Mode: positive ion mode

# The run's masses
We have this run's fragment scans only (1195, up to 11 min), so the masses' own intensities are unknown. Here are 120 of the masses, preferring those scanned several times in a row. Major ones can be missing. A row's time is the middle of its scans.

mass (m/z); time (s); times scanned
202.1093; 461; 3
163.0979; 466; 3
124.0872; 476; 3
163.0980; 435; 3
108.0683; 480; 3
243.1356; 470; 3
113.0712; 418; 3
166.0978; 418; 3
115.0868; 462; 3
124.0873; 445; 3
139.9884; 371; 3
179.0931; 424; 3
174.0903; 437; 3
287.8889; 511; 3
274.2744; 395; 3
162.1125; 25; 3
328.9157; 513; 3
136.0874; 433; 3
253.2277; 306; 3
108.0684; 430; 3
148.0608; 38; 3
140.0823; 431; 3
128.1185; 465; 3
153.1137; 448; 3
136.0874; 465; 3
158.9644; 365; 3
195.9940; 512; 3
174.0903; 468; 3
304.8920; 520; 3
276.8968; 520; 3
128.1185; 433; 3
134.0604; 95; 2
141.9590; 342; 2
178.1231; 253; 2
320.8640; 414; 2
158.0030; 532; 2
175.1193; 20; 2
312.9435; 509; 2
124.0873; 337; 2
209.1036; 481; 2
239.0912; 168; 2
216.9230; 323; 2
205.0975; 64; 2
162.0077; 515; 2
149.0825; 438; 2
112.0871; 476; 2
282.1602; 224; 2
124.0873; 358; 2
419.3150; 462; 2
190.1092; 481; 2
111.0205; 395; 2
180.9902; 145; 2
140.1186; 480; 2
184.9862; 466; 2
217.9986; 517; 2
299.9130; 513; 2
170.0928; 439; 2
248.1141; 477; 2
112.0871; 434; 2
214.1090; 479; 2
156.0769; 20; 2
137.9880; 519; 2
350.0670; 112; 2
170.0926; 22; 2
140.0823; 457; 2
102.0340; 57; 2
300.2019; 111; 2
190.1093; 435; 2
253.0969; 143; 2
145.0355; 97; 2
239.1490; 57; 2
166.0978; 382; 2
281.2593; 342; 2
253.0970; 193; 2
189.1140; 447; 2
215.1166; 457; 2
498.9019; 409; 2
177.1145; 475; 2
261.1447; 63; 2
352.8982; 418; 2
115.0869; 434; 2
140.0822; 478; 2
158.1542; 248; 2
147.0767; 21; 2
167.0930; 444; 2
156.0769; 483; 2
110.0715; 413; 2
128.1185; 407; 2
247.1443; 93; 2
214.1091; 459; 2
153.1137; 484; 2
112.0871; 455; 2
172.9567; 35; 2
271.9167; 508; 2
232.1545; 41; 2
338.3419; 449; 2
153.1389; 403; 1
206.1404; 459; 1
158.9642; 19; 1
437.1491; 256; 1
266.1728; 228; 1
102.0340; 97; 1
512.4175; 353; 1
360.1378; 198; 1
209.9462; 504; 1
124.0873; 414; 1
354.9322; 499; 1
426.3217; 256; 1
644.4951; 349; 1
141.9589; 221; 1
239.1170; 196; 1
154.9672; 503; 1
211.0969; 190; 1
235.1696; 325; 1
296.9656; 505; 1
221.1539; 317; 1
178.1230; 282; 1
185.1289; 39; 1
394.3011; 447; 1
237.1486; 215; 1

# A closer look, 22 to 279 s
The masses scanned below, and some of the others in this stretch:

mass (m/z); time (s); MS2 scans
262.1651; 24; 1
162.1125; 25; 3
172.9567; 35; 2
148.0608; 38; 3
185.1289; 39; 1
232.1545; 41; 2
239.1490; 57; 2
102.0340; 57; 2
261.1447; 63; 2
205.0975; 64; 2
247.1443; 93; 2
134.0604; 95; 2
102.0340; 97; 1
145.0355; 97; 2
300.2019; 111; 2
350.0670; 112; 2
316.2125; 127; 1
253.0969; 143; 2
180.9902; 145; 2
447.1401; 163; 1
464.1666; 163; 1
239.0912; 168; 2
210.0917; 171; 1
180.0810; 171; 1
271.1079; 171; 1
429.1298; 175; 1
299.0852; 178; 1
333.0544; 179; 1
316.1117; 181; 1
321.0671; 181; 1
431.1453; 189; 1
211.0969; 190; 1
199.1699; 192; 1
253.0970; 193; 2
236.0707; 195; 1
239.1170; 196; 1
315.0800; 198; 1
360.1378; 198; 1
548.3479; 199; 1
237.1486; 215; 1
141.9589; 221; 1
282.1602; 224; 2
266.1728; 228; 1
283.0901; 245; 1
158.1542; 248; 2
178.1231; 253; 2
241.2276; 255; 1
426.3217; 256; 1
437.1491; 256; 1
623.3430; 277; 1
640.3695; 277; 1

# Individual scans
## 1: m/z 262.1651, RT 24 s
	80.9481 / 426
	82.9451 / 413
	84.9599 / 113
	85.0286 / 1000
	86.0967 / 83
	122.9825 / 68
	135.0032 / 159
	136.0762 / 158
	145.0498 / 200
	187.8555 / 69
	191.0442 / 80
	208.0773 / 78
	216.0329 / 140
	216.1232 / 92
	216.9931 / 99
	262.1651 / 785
Tentatively the lipid CAR 5:0;O (C12H23NO5, [M+H]+).
Peaks:
- 262.1651: C12H24NO5+ (precursor)
- 216.1232: C10H18NO4+
- 145.0498: C6H9O4+
- 136.0762: C8H10NO+
- 86.0967: C5H12N+
- 85.0286: C4H5O2+

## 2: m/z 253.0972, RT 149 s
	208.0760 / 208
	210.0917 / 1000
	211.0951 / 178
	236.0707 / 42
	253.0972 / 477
The ion is C15H13N2O2+. Class: Benzazepines.
Peaks:
- 253.0972: C15H13N2O2+ (precursor)
- 236.0707: C15H10NO2+
- 210.0917: C14H12NO+
- 208.0760: C14H10NO+

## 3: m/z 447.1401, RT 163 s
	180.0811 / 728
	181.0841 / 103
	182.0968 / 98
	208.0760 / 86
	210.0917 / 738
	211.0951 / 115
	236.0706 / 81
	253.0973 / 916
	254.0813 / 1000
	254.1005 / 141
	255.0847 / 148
Tentatively NC(=O)N1c2ccccc2C(O)C(OC2OC(C(=O)O)C(O)C(O)C2O)c2ccccc21 or a related isomer (C21H22N2O9, [M+H]+).
Peaks:
- 254.0813: C15H12NO3+
- 253.0973: C15H13N2O2+
- 236.0706: C15H10NO2+
- 210.0917: C14H12NO+
- 208.0760: C14H10NO+
- 182.0968: C13H12N+
- 180.0811: C13H10N+

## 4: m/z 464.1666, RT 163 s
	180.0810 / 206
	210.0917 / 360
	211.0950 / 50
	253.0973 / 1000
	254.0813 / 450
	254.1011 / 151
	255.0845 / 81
Elutes with scan 3, and the two masses fit one molecule, C21H22N2O9, as [M+H]+ there and [M+NH4]+ here. The ion is then C21H26N3O9+.
Peaks:
- 254.0813: C15H12NO3+
- 253.0973: C15H13N2O2+
- 210.0917: C14H12NO+
- 180.0810: C13H10N+

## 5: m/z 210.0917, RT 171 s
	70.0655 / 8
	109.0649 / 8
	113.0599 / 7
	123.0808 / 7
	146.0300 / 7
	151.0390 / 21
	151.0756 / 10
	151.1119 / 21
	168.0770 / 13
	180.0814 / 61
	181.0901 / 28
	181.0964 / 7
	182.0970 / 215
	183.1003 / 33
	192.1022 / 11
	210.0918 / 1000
The ion is C14H12NO+. Possibly formed in the source.
Peaks:
- 210.0918: C14H12NO+ (precursor)
- 182.0970: C13H12N+
- 180.0814: C13H10N+

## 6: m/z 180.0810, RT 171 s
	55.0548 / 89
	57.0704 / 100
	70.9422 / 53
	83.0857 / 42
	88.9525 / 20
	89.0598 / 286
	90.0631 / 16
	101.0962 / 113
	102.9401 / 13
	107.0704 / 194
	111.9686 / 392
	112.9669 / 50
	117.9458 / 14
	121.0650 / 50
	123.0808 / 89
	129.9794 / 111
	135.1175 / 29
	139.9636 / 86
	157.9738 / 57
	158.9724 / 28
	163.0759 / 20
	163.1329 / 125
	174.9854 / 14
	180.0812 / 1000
The ion is C13H10N+. Possibly formed in the source. Some main peaks are unassigned, so the spectrum may be mixed.

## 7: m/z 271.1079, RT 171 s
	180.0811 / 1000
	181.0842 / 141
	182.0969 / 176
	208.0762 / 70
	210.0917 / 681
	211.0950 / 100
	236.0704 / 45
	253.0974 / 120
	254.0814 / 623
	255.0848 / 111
Neutral formula C15H14N2O3 ([M+H]+); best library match 10,11-Dihydro-10,11-dihydroxycarbamazepine, SMILES OC1c2ccccc2N(C(N)=O)c2ccccc2C1O. Regioisomers cannot be ruled out by MS2. Class: Organoheterocyclic compounds / Benzazepines.
Peaks:
- 254.0814: C15H12NO3+
- 253.0974: C15H13N2O2+
- 236.0704: C15H10NO2+
- 210.0917: C14H12NO+
- 208.0762: C14H10NO+
- 182.0969: C13H12N+
- 180.0811: C13H10N+

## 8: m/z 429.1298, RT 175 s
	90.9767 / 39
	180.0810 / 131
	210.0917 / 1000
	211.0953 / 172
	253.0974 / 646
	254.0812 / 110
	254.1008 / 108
Ion C21H21N2O8+, likely [M+H]+ of C21H20N2O8; structure open. Class: Benzazepines.
Peaks:
- 254.0812: C15H12NO3+
- 253.0974: C15H13N2O2+
- 210.0917: C14H12NO+
- 180.0810: C13H10N+
Ranked candidates for C21H20N2O8 [M+H]+:
- 41% O=C(O)C1OC(NC(=O)N2c3ccccc3C3OC3c3ccccc32)C(O)C(O)C1O
- 12% O=C1Cc2ccccc2N(C(=O)NC2OC(C(=O)O)C(O)C(O)C2O)c2ccccc21
- 9% NC(=O)N1c2ccccc2C=C(OC2OC(C(=O)O)C(O)C(O)C2O)c2ccccc21
- 38% other

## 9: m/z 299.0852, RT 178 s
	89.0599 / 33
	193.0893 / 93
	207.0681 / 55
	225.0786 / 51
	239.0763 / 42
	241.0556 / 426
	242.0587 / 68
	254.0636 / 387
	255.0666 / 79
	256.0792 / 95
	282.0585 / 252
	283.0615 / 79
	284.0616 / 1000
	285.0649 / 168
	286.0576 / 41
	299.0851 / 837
Ion C16H15N2O2S+, likely [M+H]+ of C16H14N2O2S; structure open. Class: Benzazepines.
Peaks:
- 299.0851: C16H15N2O2S+ (precursor)
- 284.0616: C15H12N2O2S+•
- 282.0585: C16H12NO2S+
- 256.0792: C15H14NOS+
- 254.0636: C15H12NOS+
- 241.0556: C14H11NOS+•
Ranked candidates for C16H14N2O2S [M+H]+:
- 41% 2-methylsulfinylbenzo[b][1]benzazepine-11-carboxamide, CS(=O)c1ccc2c(c1)N(C(N)=O)c1ccccc1C=C2
- 9% 3-methylsulfinylbenzo[b][1]benzazepine-11-carboxamide, CS(=O)c1ccc2c(c1)C=Cc1ccccc1N2C(N)=O
- 50% other

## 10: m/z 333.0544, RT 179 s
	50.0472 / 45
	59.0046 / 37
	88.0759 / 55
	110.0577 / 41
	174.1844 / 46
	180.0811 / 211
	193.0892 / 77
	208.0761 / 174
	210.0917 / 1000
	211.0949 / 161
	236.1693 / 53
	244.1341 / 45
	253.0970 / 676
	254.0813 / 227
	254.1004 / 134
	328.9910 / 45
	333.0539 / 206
Tentative composition C15H13N2O5S+.
Peaks:
- 333.0539: C15H13N2O5S+ (precursor)
- 254.0813: C15H12NO3+
- 253.0970: C15H13N2O2+
- 210.0917: C14H12NO+
- 208.0761: C14H10NO+
- 180.0811: C13H10N+
Ranked candidates for C15H12N2O5S [M+H]+:
- 30% (5-oxo-6H-benzo[b][1]benzazepine-11-carbonyl)sulfamic acid, O=C1Cc2ccccc2N(C(=O)NS(=O)(=O)O)c2ccccc21
- 14% (11-carbamoylbenzo[b][1]benzazepin-5-yl) hydrogen sulfate, NC(=O)N1c2ccccc2C=C(OS(=O)(=O)O)c2ccccc21
- 56% other

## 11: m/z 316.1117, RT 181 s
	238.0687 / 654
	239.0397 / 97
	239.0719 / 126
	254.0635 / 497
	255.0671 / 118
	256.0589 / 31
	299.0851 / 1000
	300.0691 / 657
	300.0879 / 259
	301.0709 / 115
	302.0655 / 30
Appears at about the same time as scan 9, and the two masses fit one molecule, C16H14N2O2S, as [M+H]+ there and [M+NH4]+ here. So this ion is probably C16H18N3O2S+.
Peaks:
- 299.0851: C16H15N2O2S+
- 254.0635: C15H12NOS+
- 238.0687: C15H12NS+

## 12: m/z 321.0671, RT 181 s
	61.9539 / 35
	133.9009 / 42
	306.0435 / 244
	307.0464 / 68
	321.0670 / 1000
Elutes with scan 9, and the two masses fit one molecule, C16H14N2O2S, as [M+H]+ there and [M+Na]+ here. So this ion is probably C16H14N2NaO2S+.
Peaks:
- 321.0670: C16H14N2NaO2S+ (precursor)
- 306.0435: C15H11N2NaO2S+•

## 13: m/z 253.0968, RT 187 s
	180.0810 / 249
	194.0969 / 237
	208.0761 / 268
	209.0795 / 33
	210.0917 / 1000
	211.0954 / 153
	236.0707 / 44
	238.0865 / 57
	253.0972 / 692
Tentatively Oxcarbazepine, NC(=O)N1c2ccccc2CC(=O)c2ccccc21 or a related isomer (C15H12N2O2, [M+H]+). Class: Benzazepines.
Peaks:
- 253.0972: C15H13N2O2+ (precursor)
- 236.0707: C15H10NO2+
- 210.0917: C14H12NO+
- 208.0761: C14H10NO+
- 194.0969: C14H12N+
- 180.0810: C13H10N+
Ranked candidates for C15H12N2O2 [M+H]+:
- 35% Oxcarbazepine, NC(=O)N1c2ccccc2CC(=O)c2ccccc21
- 10% NC(=O)N1C2=CC3OC3C=C2C=Cc2ccccc21
- 4% Carbamazepine-10,11-epoxide, NC(=O)N1c2ccccc2C2OC2c2ccccc21
- 3% 2-Hydroxycarbamazepine, NC(=O)N1c2ccccc2C=Cc2cc(O)ccc21
- 48% other

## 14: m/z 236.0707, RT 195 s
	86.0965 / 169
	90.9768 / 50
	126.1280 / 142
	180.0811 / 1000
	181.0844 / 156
Elutes with scan 13, and together they fit one molecule, C15H12N2O2, as [M+H]+ there and [M+H-NH3]+ here. That would make the ion C15H10NO2+.
Peaks:
- 180.0811: C13H10N+

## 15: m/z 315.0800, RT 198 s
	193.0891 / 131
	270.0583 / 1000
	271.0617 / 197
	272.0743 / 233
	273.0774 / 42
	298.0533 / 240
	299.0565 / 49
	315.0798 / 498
Ion C16H15N2O3S+, likely [M+H]+ of C16H14N2O3S; structure open.
Peaks:
- 315.0798: C16H15N2O3S+ (precursor)
- 298.0533: C16H12NO3S+
- 272.0743: C15H14NO2S+
- 270.0583: C15H12NO2S+
- 193.0891: C14H11N+•

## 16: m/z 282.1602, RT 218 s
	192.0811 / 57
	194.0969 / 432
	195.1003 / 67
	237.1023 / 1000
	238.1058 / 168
Ion C17H20N3O+, likely [M+H]+ of C17H19N3O; structure open. Class: Benzazepines.
Peaks:
- 237.1023: C15H13N2O+
- 194.0969: C14H12N+
- 192.0811: C14H10N+
Ranked candidates for C17H19N3O [M+H]+:
- 14% CN(C)C1Cc2ccccc2N(C(N)=O)c2ccccc21 (in silico)
- 86% other

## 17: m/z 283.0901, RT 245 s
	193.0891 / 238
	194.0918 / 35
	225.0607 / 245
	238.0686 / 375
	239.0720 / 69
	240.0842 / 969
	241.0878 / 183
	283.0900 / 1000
Ion C16H15N2OS+, likely [M+H]+ of C16H14N2OS; structure open.
Peaks:
- 283.0900: C16H15N2OS+ (precursor)
- 240.0842: C15H14NS+
- 238.0686: C15H12NS+
- 225.0607: C14H11NS+•
- 193.0891: C14H11N+•
Ranked candidates for C16H14N2OS [M+H]+:
- 27% 2-methylsulfanylbenzo[b][1]benzazepine-11-carboxamide, CSc1ccc2c(c1)N(C(N)=O)c1ccccc1C=C2
- 13% 5-methylsulfanylbenzo[b][1]benzazepine-11-carboxamide, CSC1=Cc2ccccc2N(C(N)=O)c2ccccc21
- 60% other

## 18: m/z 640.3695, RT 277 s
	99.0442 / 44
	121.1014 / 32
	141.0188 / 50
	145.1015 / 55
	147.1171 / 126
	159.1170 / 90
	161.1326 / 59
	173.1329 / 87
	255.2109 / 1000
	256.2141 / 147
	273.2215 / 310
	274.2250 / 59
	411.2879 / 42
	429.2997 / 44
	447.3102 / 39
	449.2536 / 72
Ion C33H54NO11+, likely [M+NH4]+ of C33H50O11; structure open.
Peaks:
- 449.2536: C25H37O7+
- 429.2997: C27H41O4+
- 273.2215: C19H29O+
- 255.2109: C19H27+
- 173.1329: C13H17+
- 161.1326: C12H17+
- 159.1170: C12H15+
- 147.1171: C11H15+
- 145.1015: C11H13+
- 141.0188: C6H5O4+
- 99.0442: C5H7O2+

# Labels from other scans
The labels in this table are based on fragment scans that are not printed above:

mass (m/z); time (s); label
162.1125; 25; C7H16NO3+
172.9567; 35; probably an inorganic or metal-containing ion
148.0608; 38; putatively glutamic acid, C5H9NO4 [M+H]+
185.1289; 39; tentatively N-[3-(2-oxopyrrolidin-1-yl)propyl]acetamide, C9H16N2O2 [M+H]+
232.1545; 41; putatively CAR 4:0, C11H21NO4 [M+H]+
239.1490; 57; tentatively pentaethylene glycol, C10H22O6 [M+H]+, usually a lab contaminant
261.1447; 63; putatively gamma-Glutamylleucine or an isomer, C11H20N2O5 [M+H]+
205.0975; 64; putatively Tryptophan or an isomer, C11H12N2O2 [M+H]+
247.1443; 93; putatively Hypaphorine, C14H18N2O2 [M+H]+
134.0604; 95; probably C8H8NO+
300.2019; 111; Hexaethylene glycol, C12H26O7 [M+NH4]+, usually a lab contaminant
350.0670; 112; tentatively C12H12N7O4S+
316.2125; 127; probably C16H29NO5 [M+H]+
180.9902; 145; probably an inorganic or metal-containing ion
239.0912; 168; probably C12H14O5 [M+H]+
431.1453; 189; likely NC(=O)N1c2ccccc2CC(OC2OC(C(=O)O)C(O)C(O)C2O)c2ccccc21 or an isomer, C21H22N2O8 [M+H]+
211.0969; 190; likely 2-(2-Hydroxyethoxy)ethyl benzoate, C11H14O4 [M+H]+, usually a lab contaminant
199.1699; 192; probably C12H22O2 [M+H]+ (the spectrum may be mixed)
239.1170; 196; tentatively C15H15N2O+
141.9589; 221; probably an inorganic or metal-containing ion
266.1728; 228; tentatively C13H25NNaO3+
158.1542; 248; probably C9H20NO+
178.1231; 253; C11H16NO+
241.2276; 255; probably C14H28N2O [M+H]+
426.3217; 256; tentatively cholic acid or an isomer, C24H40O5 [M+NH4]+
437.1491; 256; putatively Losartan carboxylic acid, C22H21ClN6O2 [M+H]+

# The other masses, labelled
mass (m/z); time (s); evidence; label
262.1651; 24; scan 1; tentatively CAR 5:0;O, C12H23NO5 [M+H]+
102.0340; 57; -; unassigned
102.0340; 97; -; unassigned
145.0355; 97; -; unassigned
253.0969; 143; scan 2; C15H13N2O2+
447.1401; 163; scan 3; tentatively NC(=O)N1c2ccccc2C(O)C(OC2OC(C(=O)O)C(O)C(O)C2O)c2ccccc21 or an isomer, C21H22N2O9 [M+H]+
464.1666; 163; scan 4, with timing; probably [M+NH4]+ of the molecule that gives 447.1401 (C21H22N2O9)
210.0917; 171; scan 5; probably C14H12NO+
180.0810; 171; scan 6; probably C13H10N+ (the spectrum may be mixed)
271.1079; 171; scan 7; putatively 10,11-Dihydro-10,11-dihydroxycarbamazepine, C15H14N2O3 [M+H]+
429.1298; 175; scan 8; probably C21H20N2O8 [M+H]+
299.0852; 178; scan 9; probably C16H14N2O2S [M+H]+
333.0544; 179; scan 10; tentatively C15H13N2O5S+
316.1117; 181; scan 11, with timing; probably [M+NH4]+ of the molecule that gives 299.0852 (C16H14N2O2S)
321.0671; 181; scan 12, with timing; probably [M+Na]+ of the molecule that gives 299.0852 (C16H14N2O2S)
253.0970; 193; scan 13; tentatively Oxcarbazepine or an isomer, C15H12N2O2 [M+H]+
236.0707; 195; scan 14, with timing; probably [M+H-NH3]+ of the molecule that gives 253.0970 (tentatively Oxcarbazepine or an isomer)
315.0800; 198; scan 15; probably C16H14N2O3S [M+H]+
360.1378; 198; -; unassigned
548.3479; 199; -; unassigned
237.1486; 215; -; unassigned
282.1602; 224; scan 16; probably C17H19N3O [M+H]+
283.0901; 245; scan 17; probably C16H14N2OS [M+H]+
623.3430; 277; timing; probably [M+H]+ of the molecule that gives 640.3695 (C33H50O11)
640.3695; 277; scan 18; probably C33H50O11 [M+NH4]+

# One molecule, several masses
- At 163 s, 2 masses probably come from one molecule, tentatively NC(=O)N1c2ccccc2C(O)C(OC2OC(C(=O)O)C(O)C(O)C2O)c2ccccc21 or an isomer (C21H22N2O9): 447.1401 [M+H]+ and 464.1666 [M+NH4]+.
- At 178 s, 3 masses probably come from one molecule, C16H14N2O2S: 299.0852 [M+H]+, 321.0671 [M+Na]+ and 316.1117 [M+NH4]+.
- At 193 s, 2 masses probably come from one molecule, tentatively Oxcarbazepine or an isomer (C15H12N2O2): 253.0970 [M+H]+ and 236.0707 [M+H-NH3]+.
- At 277 s, 2 masses probably come from one molecule, C33H50O11: 640.3695 [M+NH4]+ and 623.3430 [M+H]+.